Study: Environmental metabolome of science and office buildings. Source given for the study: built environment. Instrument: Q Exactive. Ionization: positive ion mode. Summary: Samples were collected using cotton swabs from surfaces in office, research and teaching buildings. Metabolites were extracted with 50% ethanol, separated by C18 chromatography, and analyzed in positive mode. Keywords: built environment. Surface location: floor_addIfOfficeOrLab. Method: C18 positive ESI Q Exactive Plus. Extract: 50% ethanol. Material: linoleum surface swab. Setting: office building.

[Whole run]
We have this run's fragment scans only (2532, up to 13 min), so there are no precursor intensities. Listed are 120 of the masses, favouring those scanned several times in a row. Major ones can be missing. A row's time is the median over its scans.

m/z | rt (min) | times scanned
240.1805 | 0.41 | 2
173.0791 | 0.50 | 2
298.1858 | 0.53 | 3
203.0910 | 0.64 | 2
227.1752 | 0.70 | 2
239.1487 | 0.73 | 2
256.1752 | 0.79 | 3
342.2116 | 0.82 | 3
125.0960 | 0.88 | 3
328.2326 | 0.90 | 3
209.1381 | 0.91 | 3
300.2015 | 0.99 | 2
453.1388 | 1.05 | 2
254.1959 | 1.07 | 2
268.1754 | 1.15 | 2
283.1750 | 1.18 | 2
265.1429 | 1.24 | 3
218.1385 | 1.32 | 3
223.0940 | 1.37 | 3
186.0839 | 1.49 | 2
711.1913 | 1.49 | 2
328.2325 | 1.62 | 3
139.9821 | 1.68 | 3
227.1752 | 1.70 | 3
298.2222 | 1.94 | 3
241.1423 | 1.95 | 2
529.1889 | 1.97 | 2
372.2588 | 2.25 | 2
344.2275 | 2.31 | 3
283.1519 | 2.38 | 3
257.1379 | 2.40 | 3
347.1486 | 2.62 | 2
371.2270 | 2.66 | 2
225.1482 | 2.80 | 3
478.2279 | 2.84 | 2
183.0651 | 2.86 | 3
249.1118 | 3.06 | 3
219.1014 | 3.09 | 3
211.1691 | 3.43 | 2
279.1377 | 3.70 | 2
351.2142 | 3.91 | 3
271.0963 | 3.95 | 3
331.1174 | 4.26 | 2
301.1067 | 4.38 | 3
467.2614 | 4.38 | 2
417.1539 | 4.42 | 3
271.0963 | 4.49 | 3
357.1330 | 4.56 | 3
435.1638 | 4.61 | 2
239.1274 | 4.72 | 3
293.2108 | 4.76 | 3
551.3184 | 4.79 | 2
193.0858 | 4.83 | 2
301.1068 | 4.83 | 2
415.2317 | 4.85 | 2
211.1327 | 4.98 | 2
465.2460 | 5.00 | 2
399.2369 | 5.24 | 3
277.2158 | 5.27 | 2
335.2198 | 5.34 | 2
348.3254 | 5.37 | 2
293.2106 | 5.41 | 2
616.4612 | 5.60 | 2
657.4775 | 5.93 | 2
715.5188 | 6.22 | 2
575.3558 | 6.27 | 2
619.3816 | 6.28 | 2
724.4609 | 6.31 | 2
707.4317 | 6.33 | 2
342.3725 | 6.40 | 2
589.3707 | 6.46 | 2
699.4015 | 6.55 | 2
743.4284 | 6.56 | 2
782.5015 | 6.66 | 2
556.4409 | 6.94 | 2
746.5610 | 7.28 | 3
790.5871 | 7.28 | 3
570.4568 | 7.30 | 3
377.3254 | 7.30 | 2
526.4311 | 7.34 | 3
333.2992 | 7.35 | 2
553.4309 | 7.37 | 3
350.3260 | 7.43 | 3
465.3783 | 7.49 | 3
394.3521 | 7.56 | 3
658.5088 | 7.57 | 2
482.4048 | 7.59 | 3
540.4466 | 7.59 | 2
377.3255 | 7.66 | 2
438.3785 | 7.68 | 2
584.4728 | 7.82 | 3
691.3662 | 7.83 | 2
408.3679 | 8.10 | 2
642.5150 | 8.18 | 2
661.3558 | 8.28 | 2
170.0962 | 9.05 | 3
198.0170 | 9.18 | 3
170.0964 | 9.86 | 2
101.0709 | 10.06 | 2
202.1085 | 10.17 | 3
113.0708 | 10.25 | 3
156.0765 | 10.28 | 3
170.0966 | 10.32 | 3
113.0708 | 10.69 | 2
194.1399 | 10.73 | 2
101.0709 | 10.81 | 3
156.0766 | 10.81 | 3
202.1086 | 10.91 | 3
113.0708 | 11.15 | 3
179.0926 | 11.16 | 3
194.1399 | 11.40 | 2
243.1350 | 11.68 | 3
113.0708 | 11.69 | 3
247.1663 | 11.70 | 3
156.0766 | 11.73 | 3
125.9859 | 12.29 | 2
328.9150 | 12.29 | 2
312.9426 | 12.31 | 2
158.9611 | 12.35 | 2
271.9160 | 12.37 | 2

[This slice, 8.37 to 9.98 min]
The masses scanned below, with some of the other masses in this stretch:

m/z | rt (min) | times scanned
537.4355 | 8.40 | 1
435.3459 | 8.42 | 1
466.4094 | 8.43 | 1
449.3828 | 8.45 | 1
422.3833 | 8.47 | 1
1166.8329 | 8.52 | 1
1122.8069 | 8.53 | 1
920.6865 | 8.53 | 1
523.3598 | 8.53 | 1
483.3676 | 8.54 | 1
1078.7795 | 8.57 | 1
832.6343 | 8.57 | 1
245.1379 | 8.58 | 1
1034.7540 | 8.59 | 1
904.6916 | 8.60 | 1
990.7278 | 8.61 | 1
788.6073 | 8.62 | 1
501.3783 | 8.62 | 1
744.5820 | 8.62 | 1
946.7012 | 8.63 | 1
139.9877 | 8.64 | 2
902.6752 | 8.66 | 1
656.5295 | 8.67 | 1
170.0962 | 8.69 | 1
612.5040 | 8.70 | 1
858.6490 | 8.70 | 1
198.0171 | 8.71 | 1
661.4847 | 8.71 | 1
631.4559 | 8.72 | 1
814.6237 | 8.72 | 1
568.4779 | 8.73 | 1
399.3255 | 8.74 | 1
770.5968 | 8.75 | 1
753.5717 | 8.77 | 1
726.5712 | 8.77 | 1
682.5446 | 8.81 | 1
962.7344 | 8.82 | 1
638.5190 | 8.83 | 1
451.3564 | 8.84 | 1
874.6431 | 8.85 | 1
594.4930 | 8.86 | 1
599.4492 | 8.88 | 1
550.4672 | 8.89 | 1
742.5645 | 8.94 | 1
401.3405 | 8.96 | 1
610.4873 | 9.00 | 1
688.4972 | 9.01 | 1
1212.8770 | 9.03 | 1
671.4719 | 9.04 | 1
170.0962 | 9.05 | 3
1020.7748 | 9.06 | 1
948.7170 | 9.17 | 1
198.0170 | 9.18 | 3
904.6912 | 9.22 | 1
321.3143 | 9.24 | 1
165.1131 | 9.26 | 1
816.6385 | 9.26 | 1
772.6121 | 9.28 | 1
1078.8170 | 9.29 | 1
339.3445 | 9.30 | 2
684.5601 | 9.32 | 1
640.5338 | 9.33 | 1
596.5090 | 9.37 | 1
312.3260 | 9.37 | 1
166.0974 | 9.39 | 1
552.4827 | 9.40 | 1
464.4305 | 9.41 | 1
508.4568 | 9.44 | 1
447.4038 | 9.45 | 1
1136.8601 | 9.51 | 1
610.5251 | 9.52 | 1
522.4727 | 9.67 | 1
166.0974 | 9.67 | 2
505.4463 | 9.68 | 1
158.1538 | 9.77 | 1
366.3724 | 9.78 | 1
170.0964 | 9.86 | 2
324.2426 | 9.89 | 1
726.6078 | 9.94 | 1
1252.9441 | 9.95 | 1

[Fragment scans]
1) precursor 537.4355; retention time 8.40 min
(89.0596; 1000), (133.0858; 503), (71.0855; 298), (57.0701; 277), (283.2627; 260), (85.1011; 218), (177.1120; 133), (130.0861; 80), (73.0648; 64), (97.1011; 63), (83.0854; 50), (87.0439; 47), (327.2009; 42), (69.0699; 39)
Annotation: Ion C29H61O8+, likely [M+H]+ of C29H60O8; structure open. Class: Organooxygen compounds.
Annotated peaks:
327.2009 = C14H31O8+
283.2627 = C18H35O2+
97.1011 = C7H13+
87.0439 = C4H7O2+
85.1011 = C6H13+
83.0854 = C6H11+
73.0648 = C4H9O+
71.0855 = C5H11+
57.0701 = C4H9+
Structure candidates for C29H60O8 [M+H]+, most likely first:
CCCCCCCCCCCCCCCOCCOCCOCCOCCOCCOCCOCCO: 0.47
CC(C)CCCC(C)CCCC(C)CCOCCOCCOCCOCCOCCOCCOCCO: 0.04
not listed: 0.49

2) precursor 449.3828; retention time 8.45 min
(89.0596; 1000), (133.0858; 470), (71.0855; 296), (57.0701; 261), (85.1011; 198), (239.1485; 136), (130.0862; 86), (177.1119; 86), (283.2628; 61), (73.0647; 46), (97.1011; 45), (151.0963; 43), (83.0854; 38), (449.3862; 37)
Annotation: Tentatively CCCCCCCCCCCCCCCOCCOCCOCCOCCOCCO or a related isomer (C25H52O6, [M+H]+). Class: Organooxygen compounds.
Annotated peaks:
449.3862 = C25H53O6+ precursor
239.1485 = C10H23O6+
151.0963 = C6H15O4+
97.1011 = C7H13+
85.1011 = C6H13+
73.0647 = C4H9O+
71.0855 = C5H11+
57.0701 = C4H9+

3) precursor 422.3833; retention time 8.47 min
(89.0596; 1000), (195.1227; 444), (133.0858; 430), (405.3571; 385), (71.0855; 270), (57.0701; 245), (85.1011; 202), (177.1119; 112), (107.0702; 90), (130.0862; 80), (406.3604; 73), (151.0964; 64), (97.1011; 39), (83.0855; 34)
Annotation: [M+NH4]+ of C23H48O5; probably 2-[2-[2-(2-pentadecoxyethoxy)ethoxy]ethoxy]ethanol, CCCCCCCCCCCCCCCOCCOCCOCCOCCO or a near isomer. Class: Organooxygen compounds.
Annotated peaks:
405.3571 = C23H49O5+
195.1227 = C8H19O5+
151.0964 = C6H15O4+
107.0702 = C4H11O3+
85.1011 = C6H13+
71.0855 = C5H11+
57.0701 = C4H9+

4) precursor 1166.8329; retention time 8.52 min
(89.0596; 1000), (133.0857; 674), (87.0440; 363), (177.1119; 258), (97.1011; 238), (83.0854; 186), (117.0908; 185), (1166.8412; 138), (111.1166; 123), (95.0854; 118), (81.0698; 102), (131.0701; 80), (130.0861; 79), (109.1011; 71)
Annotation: Tentative composition C58H120NO21+. This ion alone may not settle the call.
Annotated peaks:
1166.8412 = C58H120NO21+ precursor
177.1119 = C8H17O4+
133.0857 = C6H13O3+
131.0701 = C6H11O3+
130.0861 = C6H12NO2+
117.0908 = C6H13O2+
111.1166 = C8H15+
109.1011 = C8H13+
97.1011 = C7H13+
95.0854 = C7H11+
89.0596 = C4H9O2+
87.0440 = C4H7O2+
83.0854 = C6H11+
81.0698 = C6H9+

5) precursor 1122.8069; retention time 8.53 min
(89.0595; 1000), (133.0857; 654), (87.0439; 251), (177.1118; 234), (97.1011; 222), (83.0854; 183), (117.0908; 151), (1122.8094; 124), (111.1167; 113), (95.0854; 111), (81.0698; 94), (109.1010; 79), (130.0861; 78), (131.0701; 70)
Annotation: Tentative composition C56H116NO20+. This ion alone may not settle the call.
Annotated peaks:
1122.8094 = C56H116NO20+ precursor
177.1118 = C8H17O4+
133.0857 = C6H13O3+
131.0701 = C6H11O3+
130.0861 = C6H12NO2+
117.0908 = C6H13O2+
111.1167 = C8H15+
109.1010 = C8H13+
97.1011 = C7H13+
95.0854 = C7H11+
89.0595 = C4H9O2+
87.0439 = C4H7O2+
83.0854 = C6H11+
81.0698 = C6H9+

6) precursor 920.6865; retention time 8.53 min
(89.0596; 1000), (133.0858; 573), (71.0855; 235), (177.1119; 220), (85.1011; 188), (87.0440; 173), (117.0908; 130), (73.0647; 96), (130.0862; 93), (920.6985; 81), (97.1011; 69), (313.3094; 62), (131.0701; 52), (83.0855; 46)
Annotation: Tentatively CCCCCCCCCCCCCCCCOCCOCCOCCOCCOCCOCCOCCOCCOCCOCCOCCOCCOCCOCCOCCO or a related isomer (C46H94O16, [M+NH4]+). Class: Organooxygen compounds.
Annotated peaks:
313.3094 = C20H41O2+
177.1119 = C8H17O4+
133.0858 = C6H13O3+
131.0701 = C6H11O3+
117.0908 = C6H13O2+
97.1011 = C7H13+
89.0596 = C4H9O2+
87.0440 = C4H7O2+
85.1011 = C6H13+
83.0855 = C6H11+
73.0647 = C4H9O+
71.0855 = C5H11+
Structure candidates for C46H94O16 [M+NH4]+, most likely first:
CCCCCCCCCCCCCCCCOCCOCCOCCOCCOCCOCCOCCOCCOCCOCCOCCOCCOCCOCCOCCO: 0.37
not listed: 0.63

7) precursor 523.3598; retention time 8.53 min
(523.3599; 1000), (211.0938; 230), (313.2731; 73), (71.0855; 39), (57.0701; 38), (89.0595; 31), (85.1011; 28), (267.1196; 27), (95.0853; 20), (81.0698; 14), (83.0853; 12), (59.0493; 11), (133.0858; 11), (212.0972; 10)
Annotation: Tentative composition C28H52NaO7+.
Annotated peaks:
523.3599 = C28H52NaO7+ precursor
313.2731 = C19H37O3+
267.1196 = C12H20NaO5+
211.0938 = C9H16NaO4+
95.0853 = C7H11+
85.1011 = C6H13+
83.0853 = C6H11+
81.0698 = C6H9+
71.0855 = C5H11+
59.0493 = C3H7O+
57.0701 = C4H9+

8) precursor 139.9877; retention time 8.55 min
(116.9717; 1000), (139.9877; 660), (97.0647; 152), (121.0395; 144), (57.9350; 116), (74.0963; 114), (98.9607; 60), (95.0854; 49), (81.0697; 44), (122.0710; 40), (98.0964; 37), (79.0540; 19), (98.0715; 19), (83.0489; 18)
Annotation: Reads as inorganic or metal-containing ion. A better scan would help confirm this.

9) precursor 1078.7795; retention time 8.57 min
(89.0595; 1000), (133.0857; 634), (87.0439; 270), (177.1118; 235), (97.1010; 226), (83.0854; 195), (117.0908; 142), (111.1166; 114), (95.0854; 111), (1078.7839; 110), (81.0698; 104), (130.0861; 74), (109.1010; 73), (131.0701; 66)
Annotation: Tentative composition C54H112NO19+. This ion alone may not settle the call.
Annotated peaks:
1078.7839 = C54H112NO19+ precursor
177.1118 = C8H17O4+
133.0857 = C6H13O3+
131.0701 = C6H11O3+
130.0861 = C6H12NO2+
117.0908 = C6H13O2+
111.1166 = C8H15+
109.1010 = C8H13+
97.1010 = C7H13+
95.0854 = C7H11+
89.0595 = C4H9O2+
87.0439 = C4H7O2+
83.0854 = C6H11+
81.0698 = C6H9+

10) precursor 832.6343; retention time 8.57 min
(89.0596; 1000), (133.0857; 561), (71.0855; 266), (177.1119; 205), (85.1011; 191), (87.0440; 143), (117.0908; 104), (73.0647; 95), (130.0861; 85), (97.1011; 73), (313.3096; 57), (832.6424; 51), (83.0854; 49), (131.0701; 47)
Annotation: Tentatively CCCCCCCCCCCCCCCCOCCOCCOCCOCCOCCOCCOCCOCCOCCOCCOCCOCCOCCO or a related isomer (C42H86O14, [M+NH4]+). Class: Organooxygen compounds.
Annotated peaks:
832.6424 = C42H90NO14+ precursor
313.3096 = C20H41O2+
177.1119 = C8H17O4+
133.0857 = C6H13O3+
131.0701 = C6H11O3+
117.0908 = C6H13O2+
97.1011 = C7H13+
89.0596 = C4H9O2+
87.0440 = C4H7O2+
85.1011 = C6H13+
83.0854 = C6H11+
73.0647 = C4H9O+
71.0855 = C5H11+

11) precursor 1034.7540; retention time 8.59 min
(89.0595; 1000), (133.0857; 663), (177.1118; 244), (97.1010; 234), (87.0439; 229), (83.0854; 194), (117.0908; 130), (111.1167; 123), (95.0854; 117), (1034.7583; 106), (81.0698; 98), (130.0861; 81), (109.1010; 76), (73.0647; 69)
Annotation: Tentative composition C52H108NO18+. This ion alone may not settle the call.
Annotated peaks:
1034.7583 = C52H108NO18+ precursor
177.1118 = C8H17O4+
133.0857 = C6H13O3+
130.0861 = C6H12NO2+
117.0908 = C6H13O2+
111.1167 = C8H15+
109.1010 = C8H13+
97.1010 = C7H13+
95.0854 = C7H11+
89.0595 = C4H9O2+
87.0439 = C4H7O2+
83.0854 = C6H11+
81.0698 = C6H9+
73.0647 = C4H9O+

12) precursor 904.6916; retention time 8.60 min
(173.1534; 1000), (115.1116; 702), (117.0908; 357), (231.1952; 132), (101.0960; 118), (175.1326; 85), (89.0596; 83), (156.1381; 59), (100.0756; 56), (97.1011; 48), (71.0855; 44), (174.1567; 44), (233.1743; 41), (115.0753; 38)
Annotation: Tentative composition C46H98NO15+. Class: Organooxygen compounds.
Annotated peaks:
233.1743 = C12H25O4+
231.1952 = C13H27O3+
175.1326 = C9H19O3+
173.1534 = C10H21O2+
156.1381 = C9H18NO+
117.0908 = C6H13O2+
115.1116 = C7H15O+
101.0960 = C6H13O+
97.1011 = C7H13+
89.0596 = C4H9O2+
71.0855 = C5H11+
Structure candidates for C46H94O15 [M+NH4]+, most likely first:
CCCCOCC(C)OCC(C)OCC(C)OCC(C)OCC(C)OCC(C)OCC(C)OCC(C)OCC(C)OCC(C)OCC(C)OCC(C)OCC(C)OCC(C)O: 0.43
CCCCOC(C)COC(C)COC(C)COC(C)COC(C)COC(C)COC(C)COC(C)COC(C)COC(C)COC(C)COC(C)COC(C)COC(C)CO: 0.09
not listed: 0.48

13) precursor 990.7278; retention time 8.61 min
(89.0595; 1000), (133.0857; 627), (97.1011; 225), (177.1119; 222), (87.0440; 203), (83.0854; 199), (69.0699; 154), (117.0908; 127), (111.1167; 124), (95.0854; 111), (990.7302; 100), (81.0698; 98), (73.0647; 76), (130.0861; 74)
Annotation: Tentative composition C50H104NO17+. This ion alone may not settle the call.
Annotated peaks:
990.7302 = C50H104NO17+ precursor
177.1119 = C8H17O4+
133.0857 = C6H13O3+
130.0861 = C6H12NO2+
117.0908 = C6H13O2+
111.1167 = C8H15+
97.1011 = C7H13+
95.0854 = C7H11+
89.0595 = C4H9O2+
87.0440 = C4H7O2+
83.0854 = C6H11+
81.0698 = C6H9+
73.0647 = C4H9O+
69.0699 = C5H9+

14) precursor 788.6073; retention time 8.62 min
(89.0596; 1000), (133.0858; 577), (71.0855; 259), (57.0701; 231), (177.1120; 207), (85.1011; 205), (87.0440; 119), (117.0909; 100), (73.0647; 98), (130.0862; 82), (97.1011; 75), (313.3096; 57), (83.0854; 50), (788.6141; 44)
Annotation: Tentatively CCCCCCCCCCCCCCCCOCCOCCOCCOCCOCCOCCOCCOCCOCCOCCOCCOCCO or a related isomer (C40H82O13, [M+NH4]+). Class: Organooxygen compounds.
Annotated peaks:
788.6141 = C40H86NO13+ precursor
313.3096 = C20H41O2+
177.1120 = C8H17O4+
133.0858 = C6H13O3+
117.0909 = C6H13O2+
97.1011 = C7H13+
89.0596 = C4H9O2+
87.0440 = C4H7O2+
85.1011 = C6H13+
83.0854 = C6H11+
73.0647 = C4H9O+
71.0855 = C5H11+
57.0701 = C4H9+
Structure candidates for C40H82O13 [M+NH4]+, most likely first:
CCCCCCCCCCCCCCCCOCCOCCOCCOCCOCCOCCOCCOCCOCCOCCOCCOCCO: 0.38
CCCCCCCCC(CCCCCC)COCCOCCOCCOCCOCCOCCOCCOCCOCCOCCOCCOCCO: 0.05
CCCCCCCCCCCCC(CC)COCCOCCOCCOCCOCCOCCOCCOCCOCCOCCOCCOCCO: 0.04
not listed: 0.53

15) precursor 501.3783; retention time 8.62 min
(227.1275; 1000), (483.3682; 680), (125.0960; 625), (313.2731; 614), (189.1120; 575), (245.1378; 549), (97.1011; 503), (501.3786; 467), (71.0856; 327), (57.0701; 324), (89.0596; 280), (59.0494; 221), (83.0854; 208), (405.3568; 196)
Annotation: Tentative composition C28H53O7+.
Annotated peaks:
501.3786 = C28H53O7+ precursor
483.3682 = C28H51O6+
405.3568 = C23H49O5+
313.2731 = C19H37O3+
245.1378 = C12H21O5+
227.1275 = C12H19O4+
189.1120 = C9H17O4+
125.0960 = C8H13O+
97.1011 = C7H13+
83.0854 = C6H11+
71.0856 = C5H11+
59.0494 = C3H7O+
57.0701 = C4H9+

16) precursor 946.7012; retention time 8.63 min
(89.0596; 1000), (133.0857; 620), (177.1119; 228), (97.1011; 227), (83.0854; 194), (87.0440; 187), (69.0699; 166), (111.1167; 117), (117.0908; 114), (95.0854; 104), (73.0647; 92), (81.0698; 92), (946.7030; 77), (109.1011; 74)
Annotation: Tentatively CCCCCCCCC=CCCCCCCCCOCCOCCOCCOCCOCCOCCOCCOCCOCCOCCOCCOCCOCCOCCOCCO or a related isomer (C48H96O16, [M+NH4]+).
Annotated peaks:
946.7030 = C48H100NO16+ precursor
177.1119 = C8H17O4+
133.0857 = C6H13O3+
117.0908 = C6H13O2+
111.1167 = C8H15+
109.1011 = C8H13+
97.1011 = C7H13+
95.0854 = C7H11+
89.0596 = C4H9O2+
87.0440 = C4H7O2+
83.0854 = C6H11+
81.0698 = C6H9+
73.0647 = C4H9O+
69.0699 = C5H9+
Structure candidates for C48H96O16 [M+NH4]+, most likely first:
CCCCCCCCC=CCCCCCCCCOCCOCCOCCOCCOCCOCCOCCOCCOCCOCCOCCOCCOCCOCCOCCO: 0.38
not listed: 0.62

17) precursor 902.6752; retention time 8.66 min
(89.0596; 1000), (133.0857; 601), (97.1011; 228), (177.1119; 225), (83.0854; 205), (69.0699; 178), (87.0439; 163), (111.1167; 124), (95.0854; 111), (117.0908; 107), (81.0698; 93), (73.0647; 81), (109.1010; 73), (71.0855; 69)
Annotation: Ion C46H96NO15+, likely [M+NH4]+ of C46H92O15; structure open.
Annotated peaks:
177.1119 = C8H17O4+
133.0857 = C6H13O3+
117.0908 = C6H13O2+
111.1167 = C8H15+
109.1010 = C8H13+
97.1011 = C7H13+
95.0854 = C7H11+
89.0596 = C4H9O2+
87.0439 = C4H7O2+
83.0854 = C6H11+
81.0698 = C6H9+
73.0647 = C4H9O+
71.0855 = C5H11+
69.0699 = C5H9+
Structure candidates for C46H92O15 [M+NH4]+, most likely first:
CCCCCCCCC=CCCCCCCCCOCCOCCOCCOCCOCCOCCOCCOCCOCCOCCOCCOCCOCCOCCO (in silico): 0.07
CCCCCCCCCCCCCCCCCCCC(=O)OCCOCCOCCOCCOCCOCCOCCOCCOCCOCCOCCOCCOCCO: 0.06
not listed: 0.87

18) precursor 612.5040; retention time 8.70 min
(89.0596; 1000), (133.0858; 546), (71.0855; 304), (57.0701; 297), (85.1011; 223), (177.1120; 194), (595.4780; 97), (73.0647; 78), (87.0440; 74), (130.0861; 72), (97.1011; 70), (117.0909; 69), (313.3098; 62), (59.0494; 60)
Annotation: Tentatively CCCCCCCCCCCCCCCCOCCOCCOCCOCCOCCOCCOCCOCCO or a related isomer (C32H66O9, [M+NH4]+). Class: Organooxygen compounds.
Annotated peaks:
595.4780 = C32H67O9+
313.3098 = C20H41O2+
117.0909 = C6H13O2+
97.1011 = C7H13+
87.0440 = C4H7O2+
85.1011 = C6H13+
73.0647 = C4H9O+
71.0855 = C5H11+
59.0494 = C3H7O+
57.0701 = C4H9+

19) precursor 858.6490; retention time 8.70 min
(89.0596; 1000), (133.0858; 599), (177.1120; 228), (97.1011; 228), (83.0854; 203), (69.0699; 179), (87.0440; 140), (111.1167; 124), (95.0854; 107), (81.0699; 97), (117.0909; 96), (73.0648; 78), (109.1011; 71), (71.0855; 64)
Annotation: Ion C44H92NO14+, likely [M+NH4]+ of C44H88O14; structure open.
Annotated peaks:
177.1120 = C8H17O4+
133.0858 = C6H13O3+
117.0909 = C6H13O2+
111.1167 = C8H15+
109.1011 = C8H13+
97.1011 = C7H13+
95.0854 = C7H11+
89.0596 = C4H9O2+
87.0440 = C4H7O2+
83.0854 = C6H11+
81.0699 = C6H9+
73.0648 = C4H9O+
71.0855 = C5H11+
69.0699 = C5H9+
Structure candidates for C44H88O14 [M+NH4]+, most likely first:
CCCCCCCCC=CCCCCCCCCOCCOCCOCCOCCOCCOCCOCCOCCOCCOCCOCCOCCOCCO (in silico): 0.14
not listed: 0.86

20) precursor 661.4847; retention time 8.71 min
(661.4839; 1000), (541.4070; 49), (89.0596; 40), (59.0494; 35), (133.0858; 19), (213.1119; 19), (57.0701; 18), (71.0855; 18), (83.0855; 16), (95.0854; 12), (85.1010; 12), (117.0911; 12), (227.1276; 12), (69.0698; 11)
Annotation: Tentative composition C34H70NaO10+.
Annotated peaks:
661.4839 = C34H70NaO10+ precursor
541.4070 = C29H58NaO7+
227.1276 = C12H19O4+
213.1119 = C11H17O4+
117.0911 = C6H13O2+
95.0854 = C7H11+
85.1010 = C6H13+
83.0855 = C6H11+
71.0855 = C5H11+
69.0698 = C5H9+
59.0494 = C3H7O+
57.0701 = C4H9+

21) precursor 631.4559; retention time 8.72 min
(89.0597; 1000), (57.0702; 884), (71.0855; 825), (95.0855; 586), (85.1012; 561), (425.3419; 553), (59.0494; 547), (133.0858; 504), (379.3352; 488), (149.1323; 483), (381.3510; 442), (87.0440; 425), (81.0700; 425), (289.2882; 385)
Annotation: Ion C38H63O7+, likely [M+H]+ of C38H62O7; structure open. A better scan would help confirm this.
Annotated peaks:
425.3419 = C29H45O2+
381.3510 = C28H45+
379.3352 = C28H43+
289.2882 = C21H37+
149.1323 = C11H17+
95.0855 = C7H11+
87.0440 = C4H7O2+
85.1012 = C6H13+
81.0700 = C6H9+
71.0855 = C5H11+
59.0494 = C3H7O+
57.0702 = C4H9+

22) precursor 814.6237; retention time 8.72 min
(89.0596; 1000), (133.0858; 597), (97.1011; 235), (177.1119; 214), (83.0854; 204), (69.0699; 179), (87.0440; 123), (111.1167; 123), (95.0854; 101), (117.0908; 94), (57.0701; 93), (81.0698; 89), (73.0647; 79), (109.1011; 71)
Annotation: Ion C42H88NO13+, likely [M+NH4]+ of C42H84O13; structure open. Class: Organooxygen compounds.
Annotated peaks:
177.1119 = C8H17O4+
133.0858 = C6H13O3+
117.0908 = C6H13O2+
111.1167 = C8H15+
109.1011 = C8H13+
97.1011 = C7H13+
95.0854 = C7H11+
89.0596 = C4H9O2+
87.0440 = C4H7O2+
83.0854 = C6H11+
81.0698 = C6H9+
73.0647 = C4H9O+
69.0699 = C5H9+
57.0701 = C4H9+
Structure candidates for C42H84O13 [M+NH4]+, most likely first:
CCCCCCCCC=CCCCCCCCCOCCOCCOCCOCCOCCOCCOCCOCCOCCOCCOCCOCCO (in silico): 0.14
not listed: 0.86

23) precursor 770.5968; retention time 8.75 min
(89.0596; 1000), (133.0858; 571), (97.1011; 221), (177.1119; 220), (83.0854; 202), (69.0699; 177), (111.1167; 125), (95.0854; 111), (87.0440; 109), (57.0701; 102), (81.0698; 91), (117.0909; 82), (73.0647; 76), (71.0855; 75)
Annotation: Ion C40H84NO12+, likely [M+NH4]+ of C40H80O12; structure open. Class: Organooxygen compounds.
Annotated peaks:
177.1119 = C8H17O4+
133.0858 = C6H13O3+
117.0909 = C6H13O2+
111.1167 = C8H15+
97.1011 = C7H13+
95.0854 = C7H11+
89.0596 = C4H9O2+
87.0440 = C4H7O2+
83.0854 = C6H11+
81.0698 = C6H9+
73.0647 = C4H9O+
71.0855 = C5H11+
69.0699 = C5H9+
57.0701 = C4H9+
Structure candidates for C40H80O12 [M+NH4]+, most likely first:
CCCCCCCCC=CCCCCCCCCOCCOCCOCCOCCOCCOCCOCCOCCOCCOCCOCCO (in silico): 0.20
not listed: 0.80

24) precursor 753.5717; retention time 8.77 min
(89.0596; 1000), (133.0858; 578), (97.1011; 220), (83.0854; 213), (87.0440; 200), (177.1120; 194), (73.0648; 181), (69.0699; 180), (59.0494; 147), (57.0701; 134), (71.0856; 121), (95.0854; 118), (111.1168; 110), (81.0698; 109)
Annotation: Comes out with scan 23, and together they fit one molecule, C40H80O12, as [M+NH4]+ there and [M+H]+ here. That would make the ion C40H81O12+.
Annotated peaks:
177.1120 = C8H17O4+
133.0858 = C6H13O3+
111.1168 = C8H15+
97.1011 = C7H13+
95.0854 = C7H11+
89.0596 = C4H9O2+
87.0440 = C4H7O2+
83.0854 = C6H11+
81.0698 = C6H9+
73.0648 = C4H9O+
71.0856 = C5H11+
69.0699 = C5H9+
59.0494 = C3H7O+
57.0701 = C4H9+

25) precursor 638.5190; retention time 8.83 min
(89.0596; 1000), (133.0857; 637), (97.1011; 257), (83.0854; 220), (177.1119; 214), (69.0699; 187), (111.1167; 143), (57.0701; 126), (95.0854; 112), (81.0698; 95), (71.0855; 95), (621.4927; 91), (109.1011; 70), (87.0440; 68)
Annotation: The ion is C34H72NO9+. Class: Organooxygen compounds.
Annotated peaks:
621.4927 = C34H69O9+
111.1167 = C8H15+
109.1011 = C8H13+
97.1011 = C7H13+
95.0854 = C7H11+
87.0440 = C4H7O2+
83.0854 = C6H11+
81.0698 = C6H9+
71.0855 = C5H11+
69.0699 = C5H9+
57.0701 = C4H9+

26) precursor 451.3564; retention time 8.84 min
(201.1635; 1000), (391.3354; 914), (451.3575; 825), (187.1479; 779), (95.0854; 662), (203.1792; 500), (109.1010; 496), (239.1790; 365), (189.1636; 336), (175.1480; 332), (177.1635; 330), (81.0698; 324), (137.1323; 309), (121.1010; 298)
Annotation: Level 2: methyl betulonate | C31H48O3 | [M+H-H2O]+ | C=C(C)C1CCC2(C(=O)OC)CCC3(C)C(CCC4C5(C)CCC(=O)C(C)(C)C5CCC43C)C12. Belongs to Lipids and lipid-like molecules / Prenol lipids.
Annotated peaks:
451.3575 = C31H47O2+ precursor
391.3354 = C29H43+
239.1790 = C18H23+
203.1792 = C15H23+
201.1635 = C15H21+
189.1636 = C14H21+
187.1479 = C14H19+
177.1635 = C13H21+
175.1480 = C13H19+
137.1323 = C10H17+
121.1010 = C9H13+
109.1010 = C8H13+
95.0854 = C7H11+
81.0698 = C6H9+

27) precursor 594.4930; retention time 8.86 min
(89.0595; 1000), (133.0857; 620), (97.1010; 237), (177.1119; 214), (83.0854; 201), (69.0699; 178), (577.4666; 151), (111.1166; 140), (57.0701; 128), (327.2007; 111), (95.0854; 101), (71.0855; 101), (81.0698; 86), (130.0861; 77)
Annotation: The ion is C32H68NO8+. Class: Organooxygen compounds.
Annotated peaks:
577.4666 = C32H65O8+
327.2007 = C14H31O8+
111.1166 = C8H15+
97.1010 = C7H13+
95.0854 = C7H11+
83.0854 = C6H11+
81.0698 = C6H9+
71.0855 = C5H11+
69.0699 = C5H9+
57.0701 = C4H9+

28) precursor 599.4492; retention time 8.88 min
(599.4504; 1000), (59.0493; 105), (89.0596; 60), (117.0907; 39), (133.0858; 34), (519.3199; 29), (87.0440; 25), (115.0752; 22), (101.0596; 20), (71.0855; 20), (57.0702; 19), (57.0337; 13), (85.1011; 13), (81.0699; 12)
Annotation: Tentative composition C32H64NaO8+. This ion alone may not settle the call.
Annotated peaks:
599.4504 = C32H64NaO8+ precursor
117.0907 = C6H13O2+
115.0752 = C6H11O2+
101.0596 = C5H9O2+
87.0440 = C4H7O2+
85.1011 = C6H13+
81.0699 = C6H9+
71.0855 = C5H11+
59.0493 = C3H7O+
57.0702 = C4H9+
57.0337 = C3H5O+

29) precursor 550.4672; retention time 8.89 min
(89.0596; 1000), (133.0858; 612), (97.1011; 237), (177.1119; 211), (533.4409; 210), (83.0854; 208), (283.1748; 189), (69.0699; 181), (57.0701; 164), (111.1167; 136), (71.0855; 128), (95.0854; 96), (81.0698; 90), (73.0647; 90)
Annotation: The ion is C30H64NO7+. Class: Organooxygen compounds.
Annotated peaks:
533.4409 = C30H61O7+
283.1748 = C12H27O7+
111.1167 = C8H15+
97.1011 = C7H13+
95.0854 = C7H11+
83.0854 = C6H11+
81.0698 = C6H9+
73.0647 = C4H9O+
71.0855 = C5H11+
69.0699 = C5H9+
57.0701 = C4H9+

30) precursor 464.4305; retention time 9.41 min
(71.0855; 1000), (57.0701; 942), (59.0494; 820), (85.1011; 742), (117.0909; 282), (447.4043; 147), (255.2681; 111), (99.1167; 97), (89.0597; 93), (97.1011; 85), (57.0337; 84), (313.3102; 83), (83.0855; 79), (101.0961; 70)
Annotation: Tentatively 2-[2-[2-(2-octadecoxyethoxy)ethoxy]ethoxy]ethanol, CCCCCCCCCCCCCCCCCCOCCOCCOCCOCCO or a related isomer (C26H54O5, [M+NH4]+). Class: Organooxygen compounds.
Annotated peaks:
447.4043 = C26H55O5+
255.2681 = C17H35O+
117.0909 = C6H13O2+
101.0961 = C6H13O+
99.1167 = C7H15+
97.1011 = C7H13+
85.1011 = C6H13+
83.0855 = C6H11+
71.0855 = C5H11+
59.0494 = C3H7O+
57.0701 = C4H9+
57.0337 = C3H5O+
Structure candidates for C26H54O5 [M+NH4]+, most likely first:
2-[2-[2-(2-octadecoxyethoxy)ethoxy]ethoxy]ethanol, CCCCCCCCCCCCCCCCCCOCCOCCOCCOCCO: 0.42
not listed: 0.58

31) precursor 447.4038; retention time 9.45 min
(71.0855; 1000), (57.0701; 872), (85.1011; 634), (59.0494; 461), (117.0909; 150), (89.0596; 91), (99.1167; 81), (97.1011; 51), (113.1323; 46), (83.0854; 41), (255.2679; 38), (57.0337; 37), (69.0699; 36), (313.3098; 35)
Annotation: Appears at about the same time as scan 30, and together they fit one molecule, C26H54O5, as [M+NH4]+ there and [M+H]+ here. So this ion is probably C26H55O5+.
Annotated peaks:
117.0909 = C6H13O2+
113.1323 = C8H17+
99.1167 = C7H15+
97.1011 = C7H13+
85.1011 = C6H13+
83.0854 = C6H11+
71.0855 = C5H11+
59.0494 = C3H7O+
57.0701 = C4H9+
Structure candidates for C26H54O5 [M+H]+, most likely first:
CCCCCCCCCCCCCCOCC(C)OCC(C)OCC(C)OCC(C)O (in silico): 0.16
2-[2-[2-(2-octadecoxyethoxy)ethoxy]ethoxy]ethanol, CCCCCCCCCCCCCCCCCCOCCOCCOCCOCCO: 0.05
not listed: 0.79

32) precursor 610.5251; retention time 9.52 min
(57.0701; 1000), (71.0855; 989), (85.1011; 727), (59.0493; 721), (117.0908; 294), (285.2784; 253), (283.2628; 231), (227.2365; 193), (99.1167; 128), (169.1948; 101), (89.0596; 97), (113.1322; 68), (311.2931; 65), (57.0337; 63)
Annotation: Ion C33H72NO8+, likely [M+NH4]+ of C33H68O8; structure open. Class: Organooxygen compounds.
Annotated peaks:
311.2931 = C20H39O2+
285.2784 = C18H37O2+
283.2628 = C18H35O2+
227.2365 = C15H31O+
169.1948 = C12H25+
117.0908 = C6H13O2+
113.1322 = C8H17+
99.1167 = C7H15+
85.1011 = C6H13+
71.0855 = C5H11+
59.0493 = C3H7O+
57.0701 = C4H9+
57.0337 = C3H5O+
Structure candidates for C33H68O8 [M+NH4]+, most likely first:
CCCCCCCCCCCCOCC(C)OCC(C)OCC(C)OCC(C)OCC(C)OCC(C)OCC(C)O (in silico): 0.13
CCCCCCCCCCCCOC(C)COC(C)COC(C)COC(C)COC(C)COC(C)COC(C)CO (in silico): 0.04
not listed: 0.83

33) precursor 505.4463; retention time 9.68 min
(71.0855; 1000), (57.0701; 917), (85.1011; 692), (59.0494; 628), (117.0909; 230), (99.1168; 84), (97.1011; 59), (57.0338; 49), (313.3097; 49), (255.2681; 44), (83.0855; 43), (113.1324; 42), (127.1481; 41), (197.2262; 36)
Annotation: Ion C29H61O6+, likely [M+H]+ of C29H60O6; structure open. Class: Organooxygen compounds.
Annotated peaks:
313.3097 = C20H41O2+
255.2681 = C17H35O+
127.1481 = C9H19+
117.0909 = C6H13O2+
113.1324 = C8H17+
99.1168 = C7H15+
97.1011 = C7H13+
85.1011 = C6H13+
83.0855 = C6H11+
71.0855 = C5H11+
59.0494 = C3H7O+
57.0701 = C4H9+
57.0338 = C3H5O+
Structure candidates for C29H60O6 [M+H]+, most likely first:
CCCCCCCCCCCCCCOCC(C)OCC(C)OCC(C)OCC(C)OCC(C)O (in silico): 0.19
CCCCCCCCCCCCCCOC(C)COC(C)COC(C)COC(C)COC(C)CO (in silico): 0.04
not listed: 0.77

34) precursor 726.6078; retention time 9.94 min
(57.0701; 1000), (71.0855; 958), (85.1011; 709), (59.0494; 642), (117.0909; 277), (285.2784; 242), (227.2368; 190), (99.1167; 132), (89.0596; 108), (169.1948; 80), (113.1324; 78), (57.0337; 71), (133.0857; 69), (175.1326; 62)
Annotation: Ion C39H84NO10+, likely [M+NH4]+ of C39H80O10; structure open. Class: Organooxygen compounds.
Annotated peaks:
285.2784 = C18H37O2+
227.2368 = C15H31O+
175.1326 = C9H19O3+
169.1948 = C12H25+
117.0909 = C6H13O2+
113.1324 = C8H17+
99.1167 = C7H15+
85.1011 = C6H13+
71.0855 = C5H11+
59.0494 = C3H7O+
57.0701 = C4H9+
57.0337 = C3H5O+
Structure candidates for C39H80O10 [M+NH4]+, most likely first:
CCCCCCCCCCCCOCC(C)OCC(C)OCC(C)OCC(C)OCC(C)OCC(C)OCC(C)OCC(C)OCC(C)O (in silico): 0.13
CCCCCCCCCCCCOC(C)COC(C)COC(C)COC(C)COC(C)COC(C)COC(C)COC(C)COC(C)CO: 0.10
not listed: 0.77

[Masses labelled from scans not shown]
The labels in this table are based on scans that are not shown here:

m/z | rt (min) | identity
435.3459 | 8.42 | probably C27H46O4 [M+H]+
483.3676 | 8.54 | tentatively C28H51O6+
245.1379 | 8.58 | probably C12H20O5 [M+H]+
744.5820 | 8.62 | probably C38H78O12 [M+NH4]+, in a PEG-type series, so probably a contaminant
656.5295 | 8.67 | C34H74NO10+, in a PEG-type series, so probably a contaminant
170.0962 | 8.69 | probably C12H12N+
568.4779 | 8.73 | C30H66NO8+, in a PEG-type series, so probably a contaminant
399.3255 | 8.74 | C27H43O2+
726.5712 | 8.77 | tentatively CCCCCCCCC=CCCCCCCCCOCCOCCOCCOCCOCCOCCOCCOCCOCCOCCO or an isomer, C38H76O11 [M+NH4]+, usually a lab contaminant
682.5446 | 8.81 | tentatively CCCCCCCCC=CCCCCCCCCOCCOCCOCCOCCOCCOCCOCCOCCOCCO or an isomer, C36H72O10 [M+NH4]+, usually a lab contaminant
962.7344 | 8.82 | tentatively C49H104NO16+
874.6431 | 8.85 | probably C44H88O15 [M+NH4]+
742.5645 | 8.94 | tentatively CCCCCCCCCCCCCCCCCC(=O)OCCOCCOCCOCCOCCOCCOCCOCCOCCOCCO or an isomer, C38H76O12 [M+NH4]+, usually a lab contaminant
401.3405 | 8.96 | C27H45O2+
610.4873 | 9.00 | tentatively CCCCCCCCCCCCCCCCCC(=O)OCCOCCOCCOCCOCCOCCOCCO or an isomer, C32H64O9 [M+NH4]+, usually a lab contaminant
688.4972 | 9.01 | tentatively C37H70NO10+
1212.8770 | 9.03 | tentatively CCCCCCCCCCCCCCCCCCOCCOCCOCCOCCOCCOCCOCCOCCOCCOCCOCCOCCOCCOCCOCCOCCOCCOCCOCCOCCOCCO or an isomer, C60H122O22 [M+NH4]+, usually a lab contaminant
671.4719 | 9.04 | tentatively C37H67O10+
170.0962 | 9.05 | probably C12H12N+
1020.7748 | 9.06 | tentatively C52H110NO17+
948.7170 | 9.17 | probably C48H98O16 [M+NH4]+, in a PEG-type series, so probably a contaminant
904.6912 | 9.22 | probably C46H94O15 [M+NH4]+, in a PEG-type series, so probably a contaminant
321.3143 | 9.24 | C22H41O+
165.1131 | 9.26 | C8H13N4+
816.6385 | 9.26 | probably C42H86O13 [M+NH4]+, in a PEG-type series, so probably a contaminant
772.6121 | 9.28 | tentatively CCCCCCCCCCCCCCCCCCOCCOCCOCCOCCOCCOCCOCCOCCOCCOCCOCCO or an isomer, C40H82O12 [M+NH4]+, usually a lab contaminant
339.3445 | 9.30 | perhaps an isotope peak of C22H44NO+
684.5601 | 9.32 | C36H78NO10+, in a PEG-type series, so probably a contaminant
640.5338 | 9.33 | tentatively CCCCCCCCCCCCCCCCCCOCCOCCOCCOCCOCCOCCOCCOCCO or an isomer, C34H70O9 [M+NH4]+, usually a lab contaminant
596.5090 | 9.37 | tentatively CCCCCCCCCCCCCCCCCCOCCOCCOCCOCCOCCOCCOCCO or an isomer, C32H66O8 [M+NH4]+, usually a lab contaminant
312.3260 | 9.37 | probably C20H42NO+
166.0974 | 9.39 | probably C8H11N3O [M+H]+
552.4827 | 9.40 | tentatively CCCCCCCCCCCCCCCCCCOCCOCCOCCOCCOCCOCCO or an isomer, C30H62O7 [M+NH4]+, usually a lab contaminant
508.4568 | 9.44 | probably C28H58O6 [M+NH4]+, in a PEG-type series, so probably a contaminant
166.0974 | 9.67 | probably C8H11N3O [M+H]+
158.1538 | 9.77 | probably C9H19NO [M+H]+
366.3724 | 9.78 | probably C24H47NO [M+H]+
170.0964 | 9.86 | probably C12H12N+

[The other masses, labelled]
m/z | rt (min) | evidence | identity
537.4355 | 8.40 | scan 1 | probably C29H60O8 [M+H]+, in a PEG-type series, so probably a contaminant
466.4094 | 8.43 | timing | probably [M+NH4]+ of the molecule that gives 449.3828 (tentatively CCCCCCCCCCCCCCCOCCOCCOCCOCCOCCO or an isomer), usually a lab contaminant
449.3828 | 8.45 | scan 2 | tentatively CCCCCCCCCCCCCCCOCCOCCOCCOCCOCCO or an isomer, C25H52O6 [M+H]+, usually a lab contaminant
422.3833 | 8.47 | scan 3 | likely 2-[2-[2-(2-pentadecoxyethoxy)ethoxy]ethoxy]ethanol or an isomer, C23H48O5 [M+NH4]+, usually a lab contaminant
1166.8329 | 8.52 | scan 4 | tentatively C58H120NO21+, in a PEG-type series, so probably a contaminant
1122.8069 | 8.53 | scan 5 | tentatively C56H116NO20+, in a PEG-type series, so probably a contaminant
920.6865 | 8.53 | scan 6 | tentatively CCCCCCCCCCCCCCCCOCCOCCOCCOCCOCCOCCOCCOCCOCCOCCOCCOCCOCCOCCOCCO or an isomer, C46H94O16 [M+NH4]+, usually a lab contaminant
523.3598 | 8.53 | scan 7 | tentatively C28H52NaO7+
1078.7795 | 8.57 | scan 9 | tentatively C54H112NO19+, in a PEG-type series, so probably a contaminant
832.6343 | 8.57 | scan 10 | tentatively CCCCCCCCCCCCCCCCOCCOCCOCCOCCOCCOCCOCCOCCOCCOCCOCCOCCOCCO or an isomer, C42H86O14 [M+NH4]+, usually a lab contaminant
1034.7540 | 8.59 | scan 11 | tentatively C52H108NO18+, in a PEG-type series, so probably a contaminant
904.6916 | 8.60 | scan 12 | tentatively C46H98NO15+
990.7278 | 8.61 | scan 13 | tentatively C50H104NO17+, in a PEG-type series, so probably a contaminant
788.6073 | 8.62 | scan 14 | tentatively CCCCCCCCCCCCCCCCOCCOCCOCCOCCOCCOCCOCCOCCOCCOCCOCCOCCO or an isomer, C40H82O13 [M+NH4]+, usually a lab contaminant
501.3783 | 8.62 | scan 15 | tentatively C28H53O7+
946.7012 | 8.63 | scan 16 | tentatively CCCCCCCCC=CCCCCCCCCOCCOCCOCCOCCOCCOCCOCCOCCOCCOCCOCCOCCOCCOCCOCCO or an isomer, C48H96O16 [M+NH4]+, usually a lab contaminant
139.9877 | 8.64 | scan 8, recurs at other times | probably an inorganic or metal-containing ion (perhaps background, or a peak's tail)
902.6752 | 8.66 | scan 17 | probably C46H92O15 [M+NH4]+, in a PEG-type series, so probably a contaminant
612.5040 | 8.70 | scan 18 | tentatively CCCCCCCCCCCCCCCCOCCOCCOCCOCCOCCOCCOCCOCCO or an isomer, C32H66O9 [M+NH4]+, usually a lab contaminant
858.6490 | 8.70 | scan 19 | probably C44H88O14 [M+NH4]+, in a PEG-type series, so probably a contaminant
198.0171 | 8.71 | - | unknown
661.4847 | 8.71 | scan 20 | tentatively C34H70NaO10+
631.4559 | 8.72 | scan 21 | probably C38H62O7 [M+H]+
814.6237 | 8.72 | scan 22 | probably C42H84O13 [M+NH4]+, in a PEG-type series, so probably a contaminant
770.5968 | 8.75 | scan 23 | probably C40H80O12 [M+NH4]+, in a PEG-type series, so probably a contaminant
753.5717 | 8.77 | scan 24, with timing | probably [M+H]+ of the molecule that gives 770.5968 (C40H80O12), in a PEG-type series, so probably a contaminant
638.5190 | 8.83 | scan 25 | C34H72NO9+, in a PEG-type series, so probably a contaminant
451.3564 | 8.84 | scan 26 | putatively methyl betulonate, C31H48O3 [M+H-H2O]+
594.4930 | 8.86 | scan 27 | C32H68NO8+, in a PEG-type series, so probably a contaminant
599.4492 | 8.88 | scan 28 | tentatively C32H64NaO8+
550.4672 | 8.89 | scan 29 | C30H64NO7+, in a PEG-type series, so probably a contaminant
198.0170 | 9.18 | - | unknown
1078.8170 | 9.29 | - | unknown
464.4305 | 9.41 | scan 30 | tentatively 2-[2-[2-(2-octadecoxyethoxy)ethoxy]ethoxy]ethanol or an isomer, C26H54O5 [M+NH4]+, usually a lab contaminant
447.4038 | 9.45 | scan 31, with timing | probably [M+H]+ of the molecule that gives 464.4305 (C26H54O5), usually a lab contaminant
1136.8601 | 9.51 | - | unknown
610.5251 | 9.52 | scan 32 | probably C33H68O8 [M+NH4]+
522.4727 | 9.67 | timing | probably [M+NH4]+ of the molecule that gives 505.4463 (C29H60O6)
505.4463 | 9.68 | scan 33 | probably C29H60O6 [M+H]+
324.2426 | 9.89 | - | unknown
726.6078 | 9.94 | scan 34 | probably C39H80O10 [M+NH4]+
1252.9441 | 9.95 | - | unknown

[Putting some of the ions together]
- At 8.45 min, 2 masses probably come from one molecule, tentatively CCCCCCCCCCCCCCCOCCOCCOCCOCCOCCO or an isomer (C25H52O6), usually a lab contaminant: 449.3828 [M+H]+ and 466.4094 [M+NH4]+.
- At 8.75 min, 2 masses probably come from one molecule, C40H80O12, in a PEG-type series, so probably a contaminant: 770.5968 [M+NH4]+ and 753.5717 [M+H]+.
- At 9.41 min, 2 masses probably come from one molecule, tentatively 2-[2-[2-(2-octadecoxyethoxy)ethoxy]ethoxy]ethanol or an isomer (C26H54O5), usually a lab contaminant: 464.4305 [M+NH4]+ and 447.4038 [M+H]+.
- At 9.68 min, 2 masses probably come from one molecule, C29H60O6: 505.4463 [M+H]+ and 522.4727 [M+NH4]+.